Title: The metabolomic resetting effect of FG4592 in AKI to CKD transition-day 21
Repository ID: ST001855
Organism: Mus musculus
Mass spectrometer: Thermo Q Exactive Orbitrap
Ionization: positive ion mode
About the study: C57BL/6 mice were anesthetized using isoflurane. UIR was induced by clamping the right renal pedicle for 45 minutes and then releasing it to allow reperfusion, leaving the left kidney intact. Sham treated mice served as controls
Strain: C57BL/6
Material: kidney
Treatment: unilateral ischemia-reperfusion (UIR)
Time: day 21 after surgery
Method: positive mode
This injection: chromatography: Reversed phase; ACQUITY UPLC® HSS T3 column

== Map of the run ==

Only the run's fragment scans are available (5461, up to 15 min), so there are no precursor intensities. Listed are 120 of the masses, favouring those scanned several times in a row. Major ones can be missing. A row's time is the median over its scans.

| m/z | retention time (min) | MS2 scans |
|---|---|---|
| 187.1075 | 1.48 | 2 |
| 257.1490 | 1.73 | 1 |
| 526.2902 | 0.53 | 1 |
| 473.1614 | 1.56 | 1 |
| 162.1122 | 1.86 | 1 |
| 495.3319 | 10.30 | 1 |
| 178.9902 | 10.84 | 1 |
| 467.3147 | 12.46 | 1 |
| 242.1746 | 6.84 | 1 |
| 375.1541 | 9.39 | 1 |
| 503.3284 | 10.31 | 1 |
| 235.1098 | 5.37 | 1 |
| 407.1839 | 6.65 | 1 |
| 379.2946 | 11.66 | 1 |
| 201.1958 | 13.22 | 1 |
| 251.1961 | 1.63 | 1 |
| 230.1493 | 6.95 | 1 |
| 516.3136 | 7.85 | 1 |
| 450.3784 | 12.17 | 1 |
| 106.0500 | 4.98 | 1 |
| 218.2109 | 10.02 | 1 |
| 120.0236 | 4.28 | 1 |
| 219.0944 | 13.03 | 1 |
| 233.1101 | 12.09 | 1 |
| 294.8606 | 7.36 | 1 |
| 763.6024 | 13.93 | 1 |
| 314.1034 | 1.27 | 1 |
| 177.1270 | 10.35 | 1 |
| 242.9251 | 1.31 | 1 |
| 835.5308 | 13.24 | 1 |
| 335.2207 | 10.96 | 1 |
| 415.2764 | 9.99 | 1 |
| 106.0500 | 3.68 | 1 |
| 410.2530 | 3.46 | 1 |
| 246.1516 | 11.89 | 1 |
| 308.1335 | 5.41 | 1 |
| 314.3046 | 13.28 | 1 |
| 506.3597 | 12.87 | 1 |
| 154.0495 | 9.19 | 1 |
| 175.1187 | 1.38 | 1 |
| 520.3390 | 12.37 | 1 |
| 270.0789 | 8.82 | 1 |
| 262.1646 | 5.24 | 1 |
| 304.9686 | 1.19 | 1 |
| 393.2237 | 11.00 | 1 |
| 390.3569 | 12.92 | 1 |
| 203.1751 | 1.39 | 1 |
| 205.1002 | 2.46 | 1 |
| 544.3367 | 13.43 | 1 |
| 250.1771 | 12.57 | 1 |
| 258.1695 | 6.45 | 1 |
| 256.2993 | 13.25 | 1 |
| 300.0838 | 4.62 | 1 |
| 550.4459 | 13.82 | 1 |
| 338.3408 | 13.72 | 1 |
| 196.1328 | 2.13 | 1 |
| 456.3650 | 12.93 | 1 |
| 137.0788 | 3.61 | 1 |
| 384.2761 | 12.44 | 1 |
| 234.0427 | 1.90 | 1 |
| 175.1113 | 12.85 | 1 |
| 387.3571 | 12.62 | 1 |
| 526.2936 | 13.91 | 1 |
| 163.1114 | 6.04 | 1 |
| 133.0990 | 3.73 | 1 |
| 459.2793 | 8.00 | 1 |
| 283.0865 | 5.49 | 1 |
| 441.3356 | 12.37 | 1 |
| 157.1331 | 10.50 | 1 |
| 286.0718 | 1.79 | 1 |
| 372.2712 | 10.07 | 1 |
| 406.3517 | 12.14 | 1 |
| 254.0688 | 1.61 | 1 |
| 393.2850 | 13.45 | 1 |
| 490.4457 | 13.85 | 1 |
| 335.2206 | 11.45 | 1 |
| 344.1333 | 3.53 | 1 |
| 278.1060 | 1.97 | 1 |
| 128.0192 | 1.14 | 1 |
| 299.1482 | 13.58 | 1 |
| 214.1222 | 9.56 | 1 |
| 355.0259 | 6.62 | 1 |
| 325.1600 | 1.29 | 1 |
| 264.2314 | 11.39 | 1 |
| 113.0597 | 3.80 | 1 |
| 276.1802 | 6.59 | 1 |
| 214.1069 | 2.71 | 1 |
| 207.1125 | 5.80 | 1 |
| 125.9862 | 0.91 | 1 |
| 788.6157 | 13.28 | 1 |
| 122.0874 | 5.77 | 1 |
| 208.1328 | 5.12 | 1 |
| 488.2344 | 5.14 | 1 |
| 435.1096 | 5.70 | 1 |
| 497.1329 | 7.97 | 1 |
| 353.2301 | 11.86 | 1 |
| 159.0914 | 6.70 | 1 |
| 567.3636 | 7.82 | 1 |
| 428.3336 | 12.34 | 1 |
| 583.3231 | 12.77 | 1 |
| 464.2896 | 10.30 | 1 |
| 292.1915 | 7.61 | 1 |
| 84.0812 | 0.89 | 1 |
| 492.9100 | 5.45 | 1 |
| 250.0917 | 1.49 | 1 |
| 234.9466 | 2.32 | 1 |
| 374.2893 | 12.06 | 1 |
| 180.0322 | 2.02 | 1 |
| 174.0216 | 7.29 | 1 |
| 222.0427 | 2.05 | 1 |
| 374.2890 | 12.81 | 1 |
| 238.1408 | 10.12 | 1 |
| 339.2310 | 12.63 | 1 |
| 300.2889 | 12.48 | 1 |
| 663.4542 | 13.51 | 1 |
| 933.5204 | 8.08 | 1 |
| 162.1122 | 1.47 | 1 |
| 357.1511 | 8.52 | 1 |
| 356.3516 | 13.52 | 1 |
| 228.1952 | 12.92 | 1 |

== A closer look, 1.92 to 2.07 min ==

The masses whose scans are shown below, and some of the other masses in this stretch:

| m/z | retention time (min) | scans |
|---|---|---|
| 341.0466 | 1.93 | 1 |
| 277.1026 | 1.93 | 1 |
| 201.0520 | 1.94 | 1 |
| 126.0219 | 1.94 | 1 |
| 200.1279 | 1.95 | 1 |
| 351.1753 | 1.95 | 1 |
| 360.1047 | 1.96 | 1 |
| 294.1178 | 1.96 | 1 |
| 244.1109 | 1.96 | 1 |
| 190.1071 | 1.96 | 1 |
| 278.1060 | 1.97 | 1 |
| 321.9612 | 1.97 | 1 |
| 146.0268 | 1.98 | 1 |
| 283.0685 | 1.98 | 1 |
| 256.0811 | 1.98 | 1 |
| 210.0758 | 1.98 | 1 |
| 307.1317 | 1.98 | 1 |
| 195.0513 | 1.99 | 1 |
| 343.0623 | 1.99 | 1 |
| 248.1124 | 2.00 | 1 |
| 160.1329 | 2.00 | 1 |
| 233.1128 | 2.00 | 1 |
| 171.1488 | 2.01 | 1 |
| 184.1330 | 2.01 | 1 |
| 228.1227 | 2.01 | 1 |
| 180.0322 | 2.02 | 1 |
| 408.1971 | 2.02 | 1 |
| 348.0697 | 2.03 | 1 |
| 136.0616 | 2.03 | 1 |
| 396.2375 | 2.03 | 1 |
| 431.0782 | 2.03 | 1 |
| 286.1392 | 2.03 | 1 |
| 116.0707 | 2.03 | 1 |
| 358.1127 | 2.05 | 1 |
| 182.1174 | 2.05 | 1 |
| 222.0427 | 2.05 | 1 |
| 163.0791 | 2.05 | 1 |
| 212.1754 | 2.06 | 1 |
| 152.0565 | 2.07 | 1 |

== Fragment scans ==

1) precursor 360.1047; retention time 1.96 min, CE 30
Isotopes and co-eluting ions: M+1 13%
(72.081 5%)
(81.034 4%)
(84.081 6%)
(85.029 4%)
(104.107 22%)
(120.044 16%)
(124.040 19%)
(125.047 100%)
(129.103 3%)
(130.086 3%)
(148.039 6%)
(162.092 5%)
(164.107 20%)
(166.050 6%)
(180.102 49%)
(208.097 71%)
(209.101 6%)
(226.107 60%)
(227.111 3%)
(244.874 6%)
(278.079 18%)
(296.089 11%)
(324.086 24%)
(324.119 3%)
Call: Fragments with one fitting formula: 148.039 C8H6NO2+, 124.040 C6H6NO2+, 104.107 C5H14NO+, 84.081 C5H10N+. Tentative formulas, best first: C16H19NNaO7+, score 0.30.

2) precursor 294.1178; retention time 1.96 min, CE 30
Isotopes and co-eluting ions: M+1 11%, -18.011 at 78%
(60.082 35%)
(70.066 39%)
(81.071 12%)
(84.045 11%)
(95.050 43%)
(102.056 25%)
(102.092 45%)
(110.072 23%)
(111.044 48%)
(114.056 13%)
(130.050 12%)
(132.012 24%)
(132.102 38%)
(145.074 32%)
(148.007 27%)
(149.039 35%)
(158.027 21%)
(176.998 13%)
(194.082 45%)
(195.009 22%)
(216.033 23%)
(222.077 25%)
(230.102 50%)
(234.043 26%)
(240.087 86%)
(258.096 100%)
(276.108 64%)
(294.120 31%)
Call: Ion formula probably C11H20NO8+. (p = 0.83).
Peak assignments:
- m/z 294.120 C11H20NO8+ precursor
- m/z 276.108 C11H18NO7+ loss of H2O
- m/z 240.087 C11H14NO5+ loss of 3 H2O
- m/z 230.102 C10H16NO5+ loss of CH2O2 + H2O
- m/z 222.077 C11H12NO4+
- m/z 194.082 C10H12NO3+
- m/z 132.102 C6H14NO2+ loss of C5H6O6
- m/z 130.050 C5H8NO3+ loss of C6H12O5
- m/z 114.056 C5H8NO2+ loss of C6H12O6
- m/z 111.044 C6H7O2+ loss of C5H13NO6
- m/z 102.092 C5H12NO+ loss of C6H8O7
- m/z 102.056 C4H8NO2+ loss of C7H12O6
- m/z 95.050 C6H7O+ loss of C5H13NO7
- m/z 84.045 C4H6NO+
- m/z 81.071 C6H9+
- m/z 70.066 C4H8N+
- m/z 60.082 C3H10N+

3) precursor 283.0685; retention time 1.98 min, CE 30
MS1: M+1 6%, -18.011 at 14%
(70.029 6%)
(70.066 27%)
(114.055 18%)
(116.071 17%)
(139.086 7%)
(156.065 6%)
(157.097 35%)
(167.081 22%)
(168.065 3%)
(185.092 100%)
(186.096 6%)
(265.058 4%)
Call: [M+H]+ of C8H15N2O7P; probably NC(COP(=O)(O)O)C(=O)N1CCCC1C(=O)O or a near isomer. (p = 0.74). Likely class: Carboxylic acids and derivatives.
Peak assignments:
- m/z 185.092 C8H13N2O3+ loss of H3PO4
- m/z 157.097 C7H13N2O2+ loss of CH3O5P
- m/z 156.065 C7H10NO3+ loss of CH6NO4P
- m/z 139.086 C7H11N2O+ loss of CH5O6P
- m/z 116.071 C5H10NO2+ loss of C3H6NO5P
- m/z 114.055 C5H8NO2+ loss of C3H8NO5P
- m/z 70.066 C4H8N+
- m/z 70.029 C3H4NO+

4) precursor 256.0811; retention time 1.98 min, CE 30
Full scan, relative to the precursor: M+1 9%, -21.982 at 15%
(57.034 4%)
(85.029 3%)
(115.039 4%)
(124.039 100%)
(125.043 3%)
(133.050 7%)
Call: The ion is C11H14NO6+. (p = 1.00). Likely class: Organooxygen compounds.
Peak assignments:
- m/z 133.050 C5H9O4+ loss of C6H5NO2
- m/z 124.039 C6H6NO2+ loss of C5H8O4
- m/z 115.039 C5H7O3+ loss of C6H7NO3

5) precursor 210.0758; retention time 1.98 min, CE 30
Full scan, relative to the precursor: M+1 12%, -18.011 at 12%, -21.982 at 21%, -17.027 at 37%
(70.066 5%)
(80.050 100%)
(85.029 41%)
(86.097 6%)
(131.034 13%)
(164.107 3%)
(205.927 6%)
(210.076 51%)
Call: C10H12NO4+; most likely C10H12NO4 as [M]+. No structure assigned. (p = 0.90).
Peak assignments:
- m/z 210.076 C10H12NO4+ precursor
- m/z 131.034 C5H7O4+ loss of C5H5N
- m/z 85.029 C4H5O2+ loss of C6H7NO2
- m/z 80.050 C5H6N+ loss of C5H6O4
- m/z 70.066 C4H8N+ loss of C6H4O4
Possible structures for C10H12NO4 [M]+ (probability):
- O=C(O)CCC(C(=O)O)[n+]1ccccc1 (in silico): 0.22
- other: 0.78

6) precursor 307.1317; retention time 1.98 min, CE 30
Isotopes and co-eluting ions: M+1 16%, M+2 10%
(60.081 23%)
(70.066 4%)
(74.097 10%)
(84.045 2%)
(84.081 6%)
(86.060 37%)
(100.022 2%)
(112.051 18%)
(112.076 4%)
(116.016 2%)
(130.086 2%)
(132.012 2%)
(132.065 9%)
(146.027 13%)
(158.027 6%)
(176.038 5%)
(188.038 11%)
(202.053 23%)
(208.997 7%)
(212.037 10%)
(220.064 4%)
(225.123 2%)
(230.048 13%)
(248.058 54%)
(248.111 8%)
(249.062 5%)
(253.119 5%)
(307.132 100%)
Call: Ion formula probably C12H23N2O5S+. (p = 0.78).
Peak assignments:
- m/z 307.132 C12H23N2O5S+ precursor
- m/z 253.119 C12H17N2O4+
- m/z 248.058 C9H14NO5S+ loss of C3H9N
- m/z 230.048 C9H12NO4S+
- m/z 220.064 C8H14NO4S+ loss of C4H9NO
- m/z 212.037 C9H10NO3S+
- m/z 202.053 C8H12NO3S+ loss of C4H11NO2
- m/z 188.038 C7H10NO3S+ loss of C5H13NO2
- m/z 176.038 C6H10NO3S+ loss of C6H13NO2
- m/z 158.027 C6H8NO2S+ loss of C6H15NO3
- m/z 146.027 C5H8NO2S+ loss of C7H15NO3
- m/z 132.065 C5H10NO3+ loss of C7H13NO2S
- m/z 130.086 C6H12NO2+ loss of C6H11NO3S
- m/z 116.016 C4H6NOS+ loss of C8H17NO4
- m/z 112.076 C6H10NO+ loss of C6H13NO4S
- m/z 100.022 C4H6NS+
- m/z 86.060 C4H8NO+
- m/z 84.081 C5H10N+
- m/z 84.045 C4H6NO+
- m/z 74.097 C4H12N+
- m/z 70.066 C4H8N+
- m/z 60.081 C3H10N+

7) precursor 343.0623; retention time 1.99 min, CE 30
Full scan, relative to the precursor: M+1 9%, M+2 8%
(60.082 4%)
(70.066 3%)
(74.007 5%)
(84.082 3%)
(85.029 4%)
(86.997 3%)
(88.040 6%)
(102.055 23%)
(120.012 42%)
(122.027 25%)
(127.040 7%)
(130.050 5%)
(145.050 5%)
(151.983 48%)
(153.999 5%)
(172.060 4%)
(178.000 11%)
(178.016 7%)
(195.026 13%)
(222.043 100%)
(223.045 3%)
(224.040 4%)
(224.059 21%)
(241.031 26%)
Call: Ion formula probably C10H19N2O7S2+. This ion alone may not settle the call. (p = 0.87).
Peak assignments:
- m/z 241.031 C6H13N2O4S2+ loss of C4H6O3
- m/z 224.059 C7H14NO5S+ loss of C3H5NO2S
- m/z 222.043 C7H12NO5S+ loss of C3H7NO2S
- m/z 178.016 C5H8NO4S+ loss of C5H11NO3S
- m/z 178.000 C5H8NO2S2+ loss of C5H11NO5
- m/z 145.050 C6H9O4+ loss of C4H10N2O3S2
- m/z 130.050 C5H8NO3+
- m/z 127.040 C6H7O3+
- m/z 122.027 C3H8NO2S+
- m/z 120.012 C3H6NO2S+
- m/z 102.055 C4H8NO2+
- m/z 88.040 C3H6NO2+
- m/z 74.007 C2H4NS+
- m/z 60.082 C3H10N+

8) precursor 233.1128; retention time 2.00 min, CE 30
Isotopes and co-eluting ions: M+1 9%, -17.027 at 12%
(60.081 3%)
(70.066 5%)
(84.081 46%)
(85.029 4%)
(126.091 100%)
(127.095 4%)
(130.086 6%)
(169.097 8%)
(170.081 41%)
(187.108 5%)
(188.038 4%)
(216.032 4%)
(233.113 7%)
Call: C9H17N2O5+; most likely C9H16N2O5 as [M+H]+. No structure assigned. (p = 0.86). Likely class: Carboxylic acids and derivatives.
Peak assignments:
- m/z 233.113 C9H17N2O5+ precursor
- m/z 187.108 C8H15N2O3+ loss of CH2O2
- m/z 170.081 C8H12NO3+ loss of CH5NO2
- m/z 169.097 C8H13N2O2+ loss of CH2O2 + H2O
- m/z 130.086 C6H12NO2+ loss of C3H5NO3
- m/z 126.091 C7H12NO+ loss of C2H5NO4
- m/z 84.081 C5H10N+ loss of C4H7NO5
- m/z 70.066 C4H8N+ loss of C5H9NO5
Possible structures for C9H16N2O5 [M+H]+ (probability):
- 2-amino-6-[(2-carboxyacetyl)amino]hexanoic acid, NC(CCCCNC(=O)CC(=O)O)C(=O)O: 0.24
- other: 0.76

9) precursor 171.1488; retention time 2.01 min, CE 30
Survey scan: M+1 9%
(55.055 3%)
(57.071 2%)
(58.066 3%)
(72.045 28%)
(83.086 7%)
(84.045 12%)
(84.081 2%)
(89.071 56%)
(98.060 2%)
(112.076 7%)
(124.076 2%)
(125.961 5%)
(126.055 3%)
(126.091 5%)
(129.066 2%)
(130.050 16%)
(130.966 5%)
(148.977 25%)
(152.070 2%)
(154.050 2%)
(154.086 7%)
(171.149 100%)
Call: Ion formula probably C9H19N2O+. (p = 0.66).
Peak assignments:
- m/z 171.149 C9H19N2O+ precursor
- m/z 126.091 C7H12NO+ loss of C2H7N
- m/z 112.076 C6H10NO+ loss of C3H9N
- m/z 89.071 C3H9N2O+ loss of C6H10
- m/z 84.045 C4H6NO+ loss of C5H13N
- m/z 83.086 C6H11+ loss of C3H8N2O
- m/z 72.045 C3H6NO+ loss of C6H13N
- m/z 58.066 C3H8N+ loss of C6H11NO
- m/z 55.055 C4H7+ loss of C5H12N2O
Possible structures for C9H18N2O [M+H]+ (probability):
- 3-Cyclohexyl-1,1-dimethylurea, CN(C)C(=O)NC1CCCCC1: 0.39
- other: 0.61

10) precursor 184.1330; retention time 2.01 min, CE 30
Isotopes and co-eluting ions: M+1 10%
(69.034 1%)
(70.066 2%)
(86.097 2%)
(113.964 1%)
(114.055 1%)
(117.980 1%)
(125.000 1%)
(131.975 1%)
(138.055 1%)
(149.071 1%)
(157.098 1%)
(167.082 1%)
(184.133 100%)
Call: The ion is C10H18NO2+.

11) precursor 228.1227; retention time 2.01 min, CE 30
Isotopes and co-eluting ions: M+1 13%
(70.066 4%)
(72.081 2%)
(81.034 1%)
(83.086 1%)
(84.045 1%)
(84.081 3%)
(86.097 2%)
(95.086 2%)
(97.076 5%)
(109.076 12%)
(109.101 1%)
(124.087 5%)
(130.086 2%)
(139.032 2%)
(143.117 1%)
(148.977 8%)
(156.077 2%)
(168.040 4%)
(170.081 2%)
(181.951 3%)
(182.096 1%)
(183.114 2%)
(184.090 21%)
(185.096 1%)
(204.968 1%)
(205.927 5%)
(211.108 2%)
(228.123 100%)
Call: Ion formula probably C11H18NO4+. A better scan would help confirm this.

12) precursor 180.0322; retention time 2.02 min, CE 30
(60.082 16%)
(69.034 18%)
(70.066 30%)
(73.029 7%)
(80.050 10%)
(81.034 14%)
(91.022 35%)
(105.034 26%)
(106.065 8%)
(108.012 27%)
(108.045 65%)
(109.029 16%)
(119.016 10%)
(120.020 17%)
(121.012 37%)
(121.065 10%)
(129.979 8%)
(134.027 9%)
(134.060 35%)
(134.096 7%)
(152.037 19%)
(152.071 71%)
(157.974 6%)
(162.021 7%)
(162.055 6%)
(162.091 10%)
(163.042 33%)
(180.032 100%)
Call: Ion formula probably C5H10NO4S+. The call may need more than this one scan. The spectrum may be mixed.

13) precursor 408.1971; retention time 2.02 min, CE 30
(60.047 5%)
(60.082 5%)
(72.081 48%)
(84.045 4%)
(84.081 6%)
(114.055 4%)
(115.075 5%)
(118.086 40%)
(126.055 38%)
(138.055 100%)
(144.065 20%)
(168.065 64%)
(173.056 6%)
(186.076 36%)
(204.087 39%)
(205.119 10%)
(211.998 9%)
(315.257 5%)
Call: C16H30N3O9+; most likely C16H29N3O9 as [M+H]+. No structure assigned. (p = 0.93). Likely class: Organooxygen compounds.
Peak assignments:
- m/z 205.119 C8H17N2O4+
- m/z 204.087 C8H14NO5+
- m/z 186.076 C8H12NO4+
- m/z 173.056 C6H9N2O4+
- m/z 168.065 C8H10NO3+
- m/z 144.065 C6H10NO3+
- m/z 138.055 C7H8NO2+
- m/z 126.055 C6H8NO2+
- m/z 118.086 C5H12NO2+
- m/z 114.055 C5H8NO2+
- m/z 84.081 C5H10N+
- m/z 84.045 C4H6NO+
- m/z 72.081 C4H10N+
- m/z 60.082 C3H10N+
Possible structures for C16H29N3O9 [M+H]+ (probability):
- CC(=O)NC1C(OCC(N)C(=O)NC(C(=O)O)C(C)C)OC(CO)C(O)C1O (in silico): 0.20
- other: 0.80

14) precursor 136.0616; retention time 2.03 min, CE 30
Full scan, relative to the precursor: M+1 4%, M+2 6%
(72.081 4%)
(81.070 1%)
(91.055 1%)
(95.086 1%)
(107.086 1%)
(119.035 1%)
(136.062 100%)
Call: Ion formula probably C5H6N5+. A better scan would help confirm this.

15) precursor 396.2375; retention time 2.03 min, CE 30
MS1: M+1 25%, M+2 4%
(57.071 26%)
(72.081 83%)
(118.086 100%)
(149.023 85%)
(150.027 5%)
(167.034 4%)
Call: Tentative formulas, best first: C21H34NO6+, score 0.90. Under C21H34NO6+: peaks explained: 167.034 C8H7O4+, 149.023 C8H5O3+, 57.071 C4H9+.

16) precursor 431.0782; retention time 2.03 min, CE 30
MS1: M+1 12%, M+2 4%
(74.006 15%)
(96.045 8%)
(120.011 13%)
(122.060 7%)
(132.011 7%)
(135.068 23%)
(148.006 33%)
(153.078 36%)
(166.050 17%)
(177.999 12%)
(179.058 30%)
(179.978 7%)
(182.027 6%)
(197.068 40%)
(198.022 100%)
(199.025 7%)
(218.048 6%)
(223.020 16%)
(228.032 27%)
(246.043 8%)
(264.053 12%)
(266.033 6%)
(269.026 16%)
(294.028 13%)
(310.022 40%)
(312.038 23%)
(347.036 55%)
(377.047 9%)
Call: Neutral losses: C6H10O5 to 269.026. Fragments with one fitting formula: 166.050 C8H8NO3+, 122.060 C7H8NO+, 96.045 C5H6NO+.

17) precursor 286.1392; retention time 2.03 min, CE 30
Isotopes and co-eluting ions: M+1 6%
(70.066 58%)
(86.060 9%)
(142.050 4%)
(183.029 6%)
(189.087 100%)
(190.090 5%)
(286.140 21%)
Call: [M+H]+ of C12H19N3O5; probably O=C(O)CNC(=O)C1CC(O)CN1C(=O)C1CCCN1 or a near isomer. (p = 0.70).
Peak assignments:
- m/z 286.140 C12H20N3O5+ precursor
- m/z 189.087 C7H13N2O4+ loss of C5H7NO
- m/z 183.029 C8H7O5+ loss of C4H13N3
- m/z 142.050 C6H8NO3+ loss of C6H12N2O2
- m/z 86.060 C4H8NO+
- m/z 70.066 C4H8N+

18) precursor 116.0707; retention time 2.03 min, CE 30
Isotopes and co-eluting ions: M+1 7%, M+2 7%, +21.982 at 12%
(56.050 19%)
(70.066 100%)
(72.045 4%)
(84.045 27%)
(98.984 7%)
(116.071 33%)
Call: [M+H]+ of C5H9NO2; a weak lead is Proline, O=C(O)C1CCCN1 or something close to it. (p = 0.59). Likely class: Carboxylic acids and derivatives.
Peak assignments:
- m/z 116.071 C5H10NO2+ precursor
- m/z 84.045 C4H6NO+ loss of CH4O
- m/z 70.066 C4H8N+ loss of CH2O2
- m/z 56.050 C3H6N+ loss of C2H4O2
Possible structures for C5H9NO2 [M+H]+ (probability):
- Proline, O=C(O)C1CCCN1: 0.22
- other: 0.78

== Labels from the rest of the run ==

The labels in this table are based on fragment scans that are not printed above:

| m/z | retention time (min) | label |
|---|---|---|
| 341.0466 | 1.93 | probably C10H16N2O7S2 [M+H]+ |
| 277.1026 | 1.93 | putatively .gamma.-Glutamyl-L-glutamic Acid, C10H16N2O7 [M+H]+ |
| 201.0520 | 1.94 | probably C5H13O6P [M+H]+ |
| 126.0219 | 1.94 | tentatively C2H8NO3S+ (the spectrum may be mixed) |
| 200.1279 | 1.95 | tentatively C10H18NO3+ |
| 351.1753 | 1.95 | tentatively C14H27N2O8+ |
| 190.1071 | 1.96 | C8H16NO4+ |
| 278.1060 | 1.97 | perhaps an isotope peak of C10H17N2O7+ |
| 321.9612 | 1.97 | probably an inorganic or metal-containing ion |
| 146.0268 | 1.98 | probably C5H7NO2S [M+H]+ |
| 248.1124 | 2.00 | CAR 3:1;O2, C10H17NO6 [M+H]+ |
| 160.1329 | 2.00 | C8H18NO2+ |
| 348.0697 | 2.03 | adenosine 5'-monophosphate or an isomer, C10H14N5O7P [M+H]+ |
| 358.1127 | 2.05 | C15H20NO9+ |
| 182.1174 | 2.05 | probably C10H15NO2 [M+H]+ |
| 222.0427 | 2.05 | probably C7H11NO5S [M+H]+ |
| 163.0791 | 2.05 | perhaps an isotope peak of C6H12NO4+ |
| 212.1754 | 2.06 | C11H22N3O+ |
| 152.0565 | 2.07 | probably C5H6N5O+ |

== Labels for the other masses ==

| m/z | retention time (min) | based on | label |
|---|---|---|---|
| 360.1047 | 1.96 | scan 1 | not assigned |
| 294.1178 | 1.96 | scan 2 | tentatively C11H20NO8+ |
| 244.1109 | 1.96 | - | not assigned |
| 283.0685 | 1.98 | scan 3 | likely NC(COP(=O)(O)O)C(=O)N1CCCC1C(=O)O or an isomer, C8H15N2O7P [M+H]+ |
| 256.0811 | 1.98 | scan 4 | C11H14NO6+ |
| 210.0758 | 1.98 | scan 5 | probably C10H12NO4 [M]+ |
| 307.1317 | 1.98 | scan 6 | tentatively C12H23N2O5S+ |
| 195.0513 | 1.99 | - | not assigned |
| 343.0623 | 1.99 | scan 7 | tentatively C10H19N2O7S2+ |
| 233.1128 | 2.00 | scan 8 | probably C9H16N2O5 [M+H]+ |
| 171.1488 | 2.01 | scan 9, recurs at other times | tentatively C9H19N2O+ (perhaps background, or a peak's tail) |
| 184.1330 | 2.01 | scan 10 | probably C10H18NO2+ |
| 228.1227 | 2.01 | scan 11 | tentatively C11H18NO4+ |
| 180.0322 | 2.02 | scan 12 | tentatively C5H10NO4S+ (the spectrum may be mixed) |
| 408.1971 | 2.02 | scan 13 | probably C16H29N3O9 [M+H]+ |
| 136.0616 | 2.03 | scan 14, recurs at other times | tentatively C5H6N5+ (perhaps background, or a peak's tail) |
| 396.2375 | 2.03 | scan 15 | not assigned |
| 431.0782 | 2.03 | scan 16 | not assigned |
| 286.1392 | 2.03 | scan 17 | likely O=C(O)CNC(=O)C1CC(O)CN1C(=O)C1CCCN1 or an isomer, C12H19N3O5 [M+H]+ |
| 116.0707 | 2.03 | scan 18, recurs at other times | tentatively Proline or an isomer, C5H9NO2 [M+H]+ (perhaps background, or a peak's tail) |